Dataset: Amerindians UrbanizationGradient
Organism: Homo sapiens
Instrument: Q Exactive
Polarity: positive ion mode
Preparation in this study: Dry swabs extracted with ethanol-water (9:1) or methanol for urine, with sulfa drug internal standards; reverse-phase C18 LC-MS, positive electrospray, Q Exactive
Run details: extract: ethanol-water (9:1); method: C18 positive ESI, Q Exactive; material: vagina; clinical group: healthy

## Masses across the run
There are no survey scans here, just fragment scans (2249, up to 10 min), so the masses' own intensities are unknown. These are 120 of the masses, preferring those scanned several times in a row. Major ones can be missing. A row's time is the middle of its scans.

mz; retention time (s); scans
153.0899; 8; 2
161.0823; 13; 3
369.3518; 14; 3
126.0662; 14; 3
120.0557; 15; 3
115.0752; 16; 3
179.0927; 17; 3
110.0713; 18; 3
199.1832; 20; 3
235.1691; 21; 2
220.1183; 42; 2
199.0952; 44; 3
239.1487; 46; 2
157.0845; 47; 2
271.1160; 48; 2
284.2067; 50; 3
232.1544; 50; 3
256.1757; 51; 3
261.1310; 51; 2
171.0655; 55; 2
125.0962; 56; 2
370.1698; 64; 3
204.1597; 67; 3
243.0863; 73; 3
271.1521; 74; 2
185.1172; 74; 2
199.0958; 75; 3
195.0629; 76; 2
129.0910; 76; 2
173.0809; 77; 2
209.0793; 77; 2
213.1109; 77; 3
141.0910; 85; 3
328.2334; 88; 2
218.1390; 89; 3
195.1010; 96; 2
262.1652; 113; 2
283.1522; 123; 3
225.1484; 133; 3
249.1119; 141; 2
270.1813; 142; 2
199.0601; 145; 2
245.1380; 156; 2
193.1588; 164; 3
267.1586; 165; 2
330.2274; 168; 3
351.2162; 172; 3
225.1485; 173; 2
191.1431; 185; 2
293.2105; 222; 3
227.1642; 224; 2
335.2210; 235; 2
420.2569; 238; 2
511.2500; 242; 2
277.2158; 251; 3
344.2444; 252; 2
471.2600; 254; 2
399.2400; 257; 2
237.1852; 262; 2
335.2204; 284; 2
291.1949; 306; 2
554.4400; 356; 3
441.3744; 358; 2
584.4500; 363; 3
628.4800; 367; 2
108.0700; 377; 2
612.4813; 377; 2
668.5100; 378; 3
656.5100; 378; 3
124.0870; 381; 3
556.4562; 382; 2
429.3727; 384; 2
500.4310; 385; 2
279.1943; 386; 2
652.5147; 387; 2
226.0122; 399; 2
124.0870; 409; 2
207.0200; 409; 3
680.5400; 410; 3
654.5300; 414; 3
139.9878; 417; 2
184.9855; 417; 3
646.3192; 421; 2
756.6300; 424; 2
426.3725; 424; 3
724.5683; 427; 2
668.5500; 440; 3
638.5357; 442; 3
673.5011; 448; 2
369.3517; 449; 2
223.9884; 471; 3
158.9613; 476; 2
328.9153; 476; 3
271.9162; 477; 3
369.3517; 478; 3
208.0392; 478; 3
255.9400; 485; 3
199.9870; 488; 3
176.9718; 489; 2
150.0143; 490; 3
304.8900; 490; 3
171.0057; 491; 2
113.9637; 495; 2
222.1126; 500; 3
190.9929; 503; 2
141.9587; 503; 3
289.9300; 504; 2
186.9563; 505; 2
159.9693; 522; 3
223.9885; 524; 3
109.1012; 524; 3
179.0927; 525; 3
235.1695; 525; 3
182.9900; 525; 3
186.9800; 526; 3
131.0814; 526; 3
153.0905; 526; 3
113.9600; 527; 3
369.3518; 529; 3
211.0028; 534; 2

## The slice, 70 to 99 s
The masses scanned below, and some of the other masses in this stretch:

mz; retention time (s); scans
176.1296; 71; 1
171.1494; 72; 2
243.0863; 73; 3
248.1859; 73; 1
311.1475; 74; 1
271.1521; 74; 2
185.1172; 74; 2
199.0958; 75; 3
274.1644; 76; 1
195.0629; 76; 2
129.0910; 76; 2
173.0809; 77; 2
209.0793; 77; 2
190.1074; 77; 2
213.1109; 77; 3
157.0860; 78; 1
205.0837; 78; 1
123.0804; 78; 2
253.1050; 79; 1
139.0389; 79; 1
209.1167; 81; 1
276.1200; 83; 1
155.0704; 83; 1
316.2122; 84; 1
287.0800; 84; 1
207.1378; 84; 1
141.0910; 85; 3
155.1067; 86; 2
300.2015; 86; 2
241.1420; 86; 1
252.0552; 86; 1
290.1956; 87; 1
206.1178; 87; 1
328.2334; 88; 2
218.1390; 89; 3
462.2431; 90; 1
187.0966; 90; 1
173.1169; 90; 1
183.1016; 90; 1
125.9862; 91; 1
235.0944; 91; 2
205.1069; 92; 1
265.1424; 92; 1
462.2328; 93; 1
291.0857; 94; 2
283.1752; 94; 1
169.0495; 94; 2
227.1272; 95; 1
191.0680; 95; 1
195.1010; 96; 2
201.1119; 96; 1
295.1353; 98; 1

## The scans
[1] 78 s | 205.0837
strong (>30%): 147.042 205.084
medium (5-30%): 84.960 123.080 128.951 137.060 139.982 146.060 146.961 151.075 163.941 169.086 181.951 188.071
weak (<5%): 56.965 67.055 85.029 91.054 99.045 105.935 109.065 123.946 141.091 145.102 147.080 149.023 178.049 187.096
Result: Best ion formula, uncertain: C10H14NaO3+. Estimated probability 0.78.
Peaks:
m/z 137.060 C8H9O2+ loss of C2H5NaO
m/z 147.042 C7H8NaO2+ loss of C3H6O
m/z 151.075 C9H11O2+ loss of CH3NaO
m/z 169.086 C9H13O3+ loss of CHNa
m/z 205.084 C10H14NaO3+ precursor

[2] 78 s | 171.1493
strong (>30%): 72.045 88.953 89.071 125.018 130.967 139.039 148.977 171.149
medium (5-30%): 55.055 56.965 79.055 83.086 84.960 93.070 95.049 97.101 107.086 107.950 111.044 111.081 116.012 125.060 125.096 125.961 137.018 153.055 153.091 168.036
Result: Likely formula C9H18N2O ([M+H]+, ion C9H19N2O+). Some main peaks are unassigned, so the spectrum may be mixed.

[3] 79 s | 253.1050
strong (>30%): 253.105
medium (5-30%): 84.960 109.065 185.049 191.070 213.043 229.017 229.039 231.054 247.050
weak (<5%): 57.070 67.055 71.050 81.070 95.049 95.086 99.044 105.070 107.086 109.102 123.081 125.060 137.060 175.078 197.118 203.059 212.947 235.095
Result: Best ion formula, uncertain: C11H18NaO5+. A better scan would help confirm this.

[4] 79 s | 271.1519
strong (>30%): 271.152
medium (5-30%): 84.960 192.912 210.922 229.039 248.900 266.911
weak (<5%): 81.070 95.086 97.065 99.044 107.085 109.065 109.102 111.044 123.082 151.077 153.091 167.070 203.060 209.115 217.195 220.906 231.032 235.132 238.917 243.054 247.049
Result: Best ion formula, uncertain: C12H24NaO5+.

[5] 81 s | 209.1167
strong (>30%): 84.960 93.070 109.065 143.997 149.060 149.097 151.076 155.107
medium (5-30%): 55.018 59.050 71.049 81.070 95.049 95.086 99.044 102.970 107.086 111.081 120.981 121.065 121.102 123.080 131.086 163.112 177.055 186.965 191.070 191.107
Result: Composition C12H17O3+; not identified further. Estimated probability 1.00.
Peaks:
m/z 55.018 C3H3O+ loss of C9H14O2
m/z 59.050 C3H7O+ loss of C9H10O2
m/z 71.049 C4H7O+ loss of C8H10O2
m/z 81.070 C6H9+ loss of C6H8O3
m/z 93.070 C7H9+ loss of C5H8O3
m/z 95.049 C6H7O+ loss of C6H10O2
m/z 95.086 C7H11+ loss of C5H6O3
m/z 99.044 C5H7O2+ loss of C7H10O
m/z 107.086 C8H11+ loss of C4H6O3
m/z 109.065 C7H9O+ loss of C5H8O2
m/z 111.081 C7H11O+ loss of C5H6O2
m/z 121.065 C8H9O+ loss of C4H8O2
m/z 131.086 C10H11+ loss of C2H6O3
m/z 149.060 C9H9O2+ loss of C3H8O
m/z 151.076 C9H11O2+ loss of C3H6O
m/z 155.107 C9H15O2+ loss of C3H2O
m/z 163.112 C11H15O+ loss of CH2O2
m/z 191.107 C12H15O2+ loss of H2O

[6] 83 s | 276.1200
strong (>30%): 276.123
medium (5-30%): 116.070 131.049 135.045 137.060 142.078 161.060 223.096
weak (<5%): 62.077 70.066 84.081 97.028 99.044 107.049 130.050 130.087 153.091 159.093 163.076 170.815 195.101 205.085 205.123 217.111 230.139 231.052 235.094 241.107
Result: Fragments with one fitting formula: 130.087 C6H12NO2+, 130.050 C5H8NO3+, 116.070 C5H10NO2+, 107.049 C7H7O+, 99.044 C5H7O2+, 84.081 C5H10N+, 70.066 C4H8N+. Possible markers: 84.081 (lysine or pipecolate immonium), 70.066 (proline immonium).

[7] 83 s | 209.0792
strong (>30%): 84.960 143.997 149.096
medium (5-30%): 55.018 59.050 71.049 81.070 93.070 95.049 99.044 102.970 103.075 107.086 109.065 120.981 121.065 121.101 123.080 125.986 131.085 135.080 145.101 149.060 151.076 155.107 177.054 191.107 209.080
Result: Best ion formula, uncertain: C9H14NaO4+. Another ion of the same compound would help confirm this. Some main peaks are unassigned, so the spectrum may be mixed.

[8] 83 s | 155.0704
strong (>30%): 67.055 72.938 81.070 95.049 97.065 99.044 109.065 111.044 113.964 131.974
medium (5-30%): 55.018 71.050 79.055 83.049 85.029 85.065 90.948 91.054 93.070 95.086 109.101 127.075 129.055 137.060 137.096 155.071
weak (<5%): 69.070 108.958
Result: Composition C8H11O3+; not identified further. Estimated probability 0.97.
Peaks:
m/z 55.018 C3H3O+ loss of C5H8O2
m/z 67.055 C5H7+ loss of C3H4O3
m/z 69.070 C5H9+ loss of C3H2O3
m/z 71.050 C4H7O+ loss of C4H4O2
m/z 79.055 C6H7+ loss of C2H4O3
m/z 81.070 C6H9+ loss of C2H2O3
m/z 83.049 C5H7O+ loss of C3H4O2
m/z 85.029 C4H5O2+ loss of C4H6O
m/z 85.065 C5H9O+ loss of C3H2O2
m/z 91.054 C7H7+ loss of CH2O2 + H2O
m/z 93.070 C7H9+ loss of CH2O3
m/z 95.049 C6H7O+ loss of C2H4O2
m/z 97.065 C6H9O+ loss of C2H2O2
m/z 99.044 C5H7O2+ loss of C3H4O
m/z 109.065 C7H9O+ loss of CH2O2
m/z 111.044 C6H7O2+ loss of C2H4O
m/z 127.075 C7H11O2+ loss of CO
m/z 129.055 C6H9O3+ loss of C2H2
m/z 137.060 C8H9O2+ loss of H2O
m/z 155.071 C8H11O3+ precursor

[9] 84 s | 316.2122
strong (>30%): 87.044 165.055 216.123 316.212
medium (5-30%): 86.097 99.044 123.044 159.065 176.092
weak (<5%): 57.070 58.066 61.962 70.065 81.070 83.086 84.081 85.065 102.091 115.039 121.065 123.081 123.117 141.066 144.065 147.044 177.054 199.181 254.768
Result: Tentatively COC(=O)CCC(=O)OCCN1C(C)(C)CC(O)CC1(C)C (C16H29NO5, [M+H]+). Estimated probability 0.59.
Peaks:
m/z 58.066 C3H8N+
m/z 70.065 C4H8N+
m/z 84.081 C5H10N+
m/z 85.065 C5H9O+
m/z 86.097 C5H12N+
m/z 87.044 C4H7O2+
m/z 99.044 C5H7O2+
m/z 115.039 C5H7O3+
m/z 123.044 C7H7O2+
m/z 159.065 C7H11O4+ loss of C9H19NO
m/z 165.055 C9H9O3+
m/z 176.092 C7H14NO4+ loss of C9H16O
m/z 216.123 C10H18NO4+ loss of C6H12O
m/z 316.212 C16H30NO5+ precursor
Structure candidates for C16H29NO5 [M+H]+, most likely first:
0.59 COC(=O)CCC(=O)OCCN1C(C)(C)CC(O)CC1(C)C
0.06 C=C(CC(=O)OC)OOCCN1C(C)(C)CC(O)CC1(C)C
0.03 COC(=O)CCC(=O)OCCN1C(C)(C)CCC(O)C1(C)C
0.32 other

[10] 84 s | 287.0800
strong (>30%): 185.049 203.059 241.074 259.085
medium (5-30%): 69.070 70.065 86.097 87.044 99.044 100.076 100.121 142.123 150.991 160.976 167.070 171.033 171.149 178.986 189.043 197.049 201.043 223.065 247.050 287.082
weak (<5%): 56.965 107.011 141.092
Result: Reads as metal adduct ion. Estimated probability 0.51.

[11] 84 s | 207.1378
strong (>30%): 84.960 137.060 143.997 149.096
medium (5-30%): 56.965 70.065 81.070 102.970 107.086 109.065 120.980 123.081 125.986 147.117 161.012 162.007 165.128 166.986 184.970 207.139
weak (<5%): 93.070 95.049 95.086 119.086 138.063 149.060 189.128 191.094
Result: Fragments with one fitting formula: 165.128 C11H17O+, 147.117 C11H15+, 109.065 C7H9O+, 107.086 C8H11+, 81.070 C6H9+, 70.065 C4H8N+.

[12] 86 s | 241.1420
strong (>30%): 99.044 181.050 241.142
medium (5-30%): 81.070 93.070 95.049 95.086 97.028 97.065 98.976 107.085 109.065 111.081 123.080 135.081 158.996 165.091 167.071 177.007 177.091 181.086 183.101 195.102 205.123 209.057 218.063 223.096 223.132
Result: Precursor loses H2O to 223.132. Fragments with one fitting formula: 111.081 C7H11O+, 109.065 C7H9O+, 107.085 C8H11+, 99.044 C5H7O2+, 97.065 C6H9O+, 97.028 C5H5O2+, 95.086 C7H11+, 95.049 C6H7O+, 93.070 C7H9+, 81.070 C6H9+.

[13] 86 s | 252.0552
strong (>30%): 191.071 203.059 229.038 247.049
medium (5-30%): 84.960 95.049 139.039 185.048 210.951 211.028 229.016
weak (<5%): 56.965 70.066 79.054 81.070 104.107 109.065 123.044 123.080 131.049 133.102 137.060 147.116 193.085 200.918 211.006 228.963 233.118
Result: Reads as metal adduct ion. Estimated probability 0.63.

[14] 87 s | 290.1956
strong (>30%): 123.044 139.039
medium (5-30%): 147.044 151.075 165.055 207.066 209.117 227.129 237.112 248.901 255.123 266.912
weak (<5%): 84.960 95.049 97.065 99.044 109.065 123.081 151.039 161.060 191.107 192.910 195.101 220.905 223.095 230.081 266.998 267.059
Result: No confident match or formula.

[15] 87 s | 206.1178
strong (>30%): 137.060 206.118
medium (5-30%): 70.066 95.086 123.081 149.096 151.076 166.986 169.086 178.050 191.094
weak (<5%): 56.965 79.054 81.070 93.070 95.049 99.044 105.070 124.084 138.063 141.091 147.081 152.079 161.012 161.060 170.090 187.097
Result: Best ion formula, uncertain: C12H16NO2+. Estimated probability 0.81.
Peaks:
m/z 70.066 C4H8N+ loss of C8H8O2
m/z 81.070 C6H9+ loss of C6H7NO2
m/z 95.086 C7H11+ loss of C5H5NO2
m/z 105.070 C8H9+ loss of C4H7NO2
m/z 137.060 C8H9O2+ loss of C4H7N
m/z 141.091 C8H13O2+ loss of C4H3N
m/z 151.076 C9H11O2+ loss of C3H5N
m/z 191.094 C11H13NO2+•
m/z 206.118 C12H16NO2+ precursor

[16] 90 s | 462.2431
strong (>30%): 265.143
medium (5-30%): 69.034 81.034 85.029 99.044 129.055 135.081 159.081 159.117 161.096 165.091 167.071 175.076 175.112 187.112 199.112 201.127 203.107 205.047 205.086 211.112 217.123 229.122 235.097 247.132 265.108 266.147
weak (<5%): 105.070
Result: Fragments with one fitting formula: 167.071 C9H11O3+, 159.117 C12H15+, 129.055 C6H9O3+, 99.044 C5H7O2+, 85.029 C4H5O2+, 81.034 C5H5O+, 69.034 C4H5O+.

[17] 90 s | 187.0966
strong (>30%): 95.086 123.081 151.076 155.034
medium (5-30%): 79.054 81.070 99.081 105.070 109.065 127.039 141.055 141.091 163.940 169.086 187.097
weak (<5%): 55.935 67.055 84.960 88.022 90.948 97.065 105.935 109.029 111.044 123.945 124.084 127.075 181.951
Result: Likely formula C9H14O4 ([M+H]+, ion C9H15O4+). Estimated probability 0.89.
Peaks:
m/z 79.054 C6H7+ loss of C3H8O4
m/z 81.070 C6H9+ loss of C3H6O4
m/z 95.086 C7H11+ loss of C2H4O4
m/z 99.081 C6H11O+ loss of C3H4O3
m/z 105.070 C8H9+
m/z 109.029 C6H5O2+
m/z 109.065 C7H9O+ loss of C2H6O3
m/z 111.044 C6H7O2+ loss of C3H8O2
m/z 127.039 C6H7O3+ loss of C3H8O
m/z 127.075 C7H11O2+ loss of C2H4O2
m/z 141.055 C7H9O3+ loss of C2H6O
m/z 141.091 C8H13O2+ loss of CH2O2
m/z 151.076 C9H11O2+ loss of 2 H2O
m/z 169.086 C9H13O3+ loss of H2O
m/z 187.097 C9H15O4+ precursor

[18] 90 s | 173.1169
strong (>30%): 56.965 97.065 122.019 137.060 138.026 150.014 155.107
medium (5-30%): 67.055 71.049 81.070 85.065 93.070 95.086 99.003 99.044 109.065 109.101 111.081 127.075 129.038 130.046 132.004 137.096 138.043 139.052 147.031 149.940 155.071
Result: Likely formula C9H16O3 ([M+H]+, ion C9H17O3+). Some main peaks are unassigned, so the spectrum may be mixed.

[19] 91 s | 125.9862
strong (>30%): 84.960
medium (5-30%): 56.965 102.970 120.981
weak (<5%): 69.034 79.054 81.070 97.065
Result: Reads as calcium adduct ion (CaC3H4NO2+). Estimated probability 0.65.

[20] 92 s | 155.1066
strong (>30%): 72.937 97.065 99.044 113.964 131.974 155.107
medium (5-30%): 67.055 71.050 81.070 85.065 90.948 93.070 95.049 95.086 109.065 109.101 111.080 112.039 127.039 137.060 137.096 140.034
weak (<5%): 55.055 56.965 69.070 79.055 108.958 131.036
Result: Appears at about the same time as scan 18, and together they fit one molecule, C9H16O3, as [M+H]+ there and [M+H-H2O]+ here. That would make the ion C9H15O2+.

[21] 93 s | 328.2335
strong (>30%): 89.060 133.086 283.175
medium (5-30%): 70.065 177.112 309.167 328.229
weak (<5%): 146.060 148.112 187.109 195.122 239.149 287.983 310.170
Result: Tentatively CCOCCOCCOCCOCCOCCOCCO (C14H30O7, [M+NH4]+). Estimated probability 0.62.
Peaks:
m/z 89.060 C4H9O2+
m/z 177.112 C8H17O4+
m/z 283.175 C12H27O7+ loss of C2H7N
Structure candidates for C14H30O7 [M+NH4]+, most likely first:
0.62 CCOCCOCCOCCOCCOCCOCCO
0.38 other

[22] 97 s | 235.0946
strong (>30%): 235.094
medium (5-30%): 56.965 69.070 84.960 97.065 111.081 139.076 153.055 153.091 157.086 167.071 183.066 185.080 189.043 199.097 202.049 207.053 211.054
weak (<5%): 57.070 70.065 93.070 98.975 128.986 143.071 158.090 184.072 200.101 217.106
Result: Fragments with one fitting formula: 157.086 C8H13O3+, 153.055 C8H9O3+, 143.071 C7H11O3+, 111.081 C7H11O+, 97.065 C6H9O+, 93.070 C7H9+, 70.065 C4H8N+, 69.070 C5H9+, 57.070 C4H9+. Possible markers: 70.065 (proline immonium).

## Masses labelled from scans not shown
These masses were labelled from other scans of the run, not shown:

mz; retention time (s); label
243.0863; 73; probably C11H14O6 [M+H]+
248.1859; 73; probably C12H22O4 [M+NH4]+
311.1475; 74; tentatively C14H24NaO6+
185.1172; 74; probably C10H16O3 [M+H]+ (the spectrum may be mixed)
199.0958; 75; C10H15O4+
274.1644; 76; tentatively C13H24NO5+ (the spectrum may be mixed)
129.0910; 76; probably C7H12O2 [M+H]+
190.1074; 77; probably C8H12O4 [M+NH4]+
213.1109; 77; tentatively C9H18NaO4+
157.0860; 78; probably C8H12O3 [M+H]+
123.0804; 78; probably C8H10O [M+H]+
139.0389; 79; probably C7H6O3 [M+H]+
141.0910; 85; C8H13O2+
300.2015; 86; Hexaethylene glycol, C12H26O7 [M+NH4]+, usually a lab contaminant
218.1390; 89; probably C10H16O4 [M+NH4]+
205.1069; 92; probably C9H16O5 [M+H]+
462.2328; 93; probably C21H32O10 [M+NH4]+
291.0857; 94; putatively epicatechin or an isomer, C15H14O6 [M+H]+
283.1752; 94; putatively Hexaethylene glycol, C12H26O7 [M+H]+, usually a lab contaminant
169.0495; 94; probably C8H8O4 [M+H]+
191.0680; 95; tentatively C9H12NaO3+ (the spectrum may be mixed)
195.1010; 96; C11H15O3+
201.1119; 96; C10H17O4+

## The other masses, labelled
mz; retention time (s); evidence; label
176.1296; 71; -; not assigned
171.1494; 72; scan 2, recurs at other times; probably C9H18N2O [M+H]+ (the spectrum may be mixed) (perhaps background, or a peak's tail)
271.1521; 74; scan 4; tentatively C12H24NaO5+
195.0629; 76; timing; probably [M+Na]+ of the molecule that gives 190.1074 (C8H12O4)
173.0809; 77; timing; probably [M+H]+ of the molecule that gives 190.1074 (C8H12O4)
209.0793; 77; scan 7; tentatively C9H14NaO4+ (the spectrum may be mixed)
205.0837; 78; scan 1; tentatively C10H14NaO3+
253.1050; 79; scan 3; tentatively C11H18NaO5+
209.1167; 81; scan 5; C12H17O3+
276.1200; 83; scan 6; not assigned
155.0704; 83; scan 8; C8H11O3+
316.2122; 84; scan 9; tentatively COC(=O)CCC(=O)OCCN1C(C)(C)CC(O)CC1(C)C, C16H29NO5 [M+H]+, usually a lab contaminant
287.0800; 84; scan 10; probably a metal adduct ion
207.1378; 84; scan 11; not assigned
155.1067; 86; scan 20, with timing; probably [M+H-H2O]+ of the molecule that gives 173.1169 (C9H16O3)
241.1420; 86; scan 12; not assigned
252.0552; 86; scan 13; probably a metal adduct ion
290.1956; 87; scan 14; not assigned
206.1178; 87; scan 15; tentatively C12H16NO2+
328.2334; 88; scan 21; tentatively CCOCCOCCOCCOCCOCCOCCO, C14H30O7 [M+NH4]+, usually a lab contaminant
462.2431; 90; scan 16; not assigned
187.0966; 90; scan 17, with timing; probably [M+H-H2O]+ of the molecule that gives 205.1069 (C9H16O5)
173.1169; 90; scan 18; probably C9H16O3 [M+H]+ (the spectrum may be mixed)
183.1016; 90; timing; probably [M+H-H2O]+ of the molecule that gives 218.1390 (C10H16O4)
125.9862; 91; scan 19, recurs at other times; probably a calcium adduct ion (perhaps background, or a peak's tail)
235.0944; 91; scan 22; not assigned
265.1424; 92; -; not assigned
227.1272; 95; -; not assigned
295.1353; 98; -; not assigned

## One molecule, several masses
- At 77 s, 3 masses probably come from one molecule, C8H12O4: 190.1074 [M+NH4]+, 173.0809 [M+H]+ and 195.0629 [M+Na]+.
- At 89 s, 2 masses probably come from one molecule, C10H16O4: 218.1390 [M+NH4]+ and 183.1016 [M+H-H2O]+.
- At 90 s, 2 masses probably come from one molecule, C9H16O3: 173.1169 [M+H]+ and 155.1067 [M+H-H2O]+.
- At 92 s, 2 masses probably come from one molecule, C9H16O5: 205.1069 [M+H]+ and 187.0966 [M+H-H2O]+.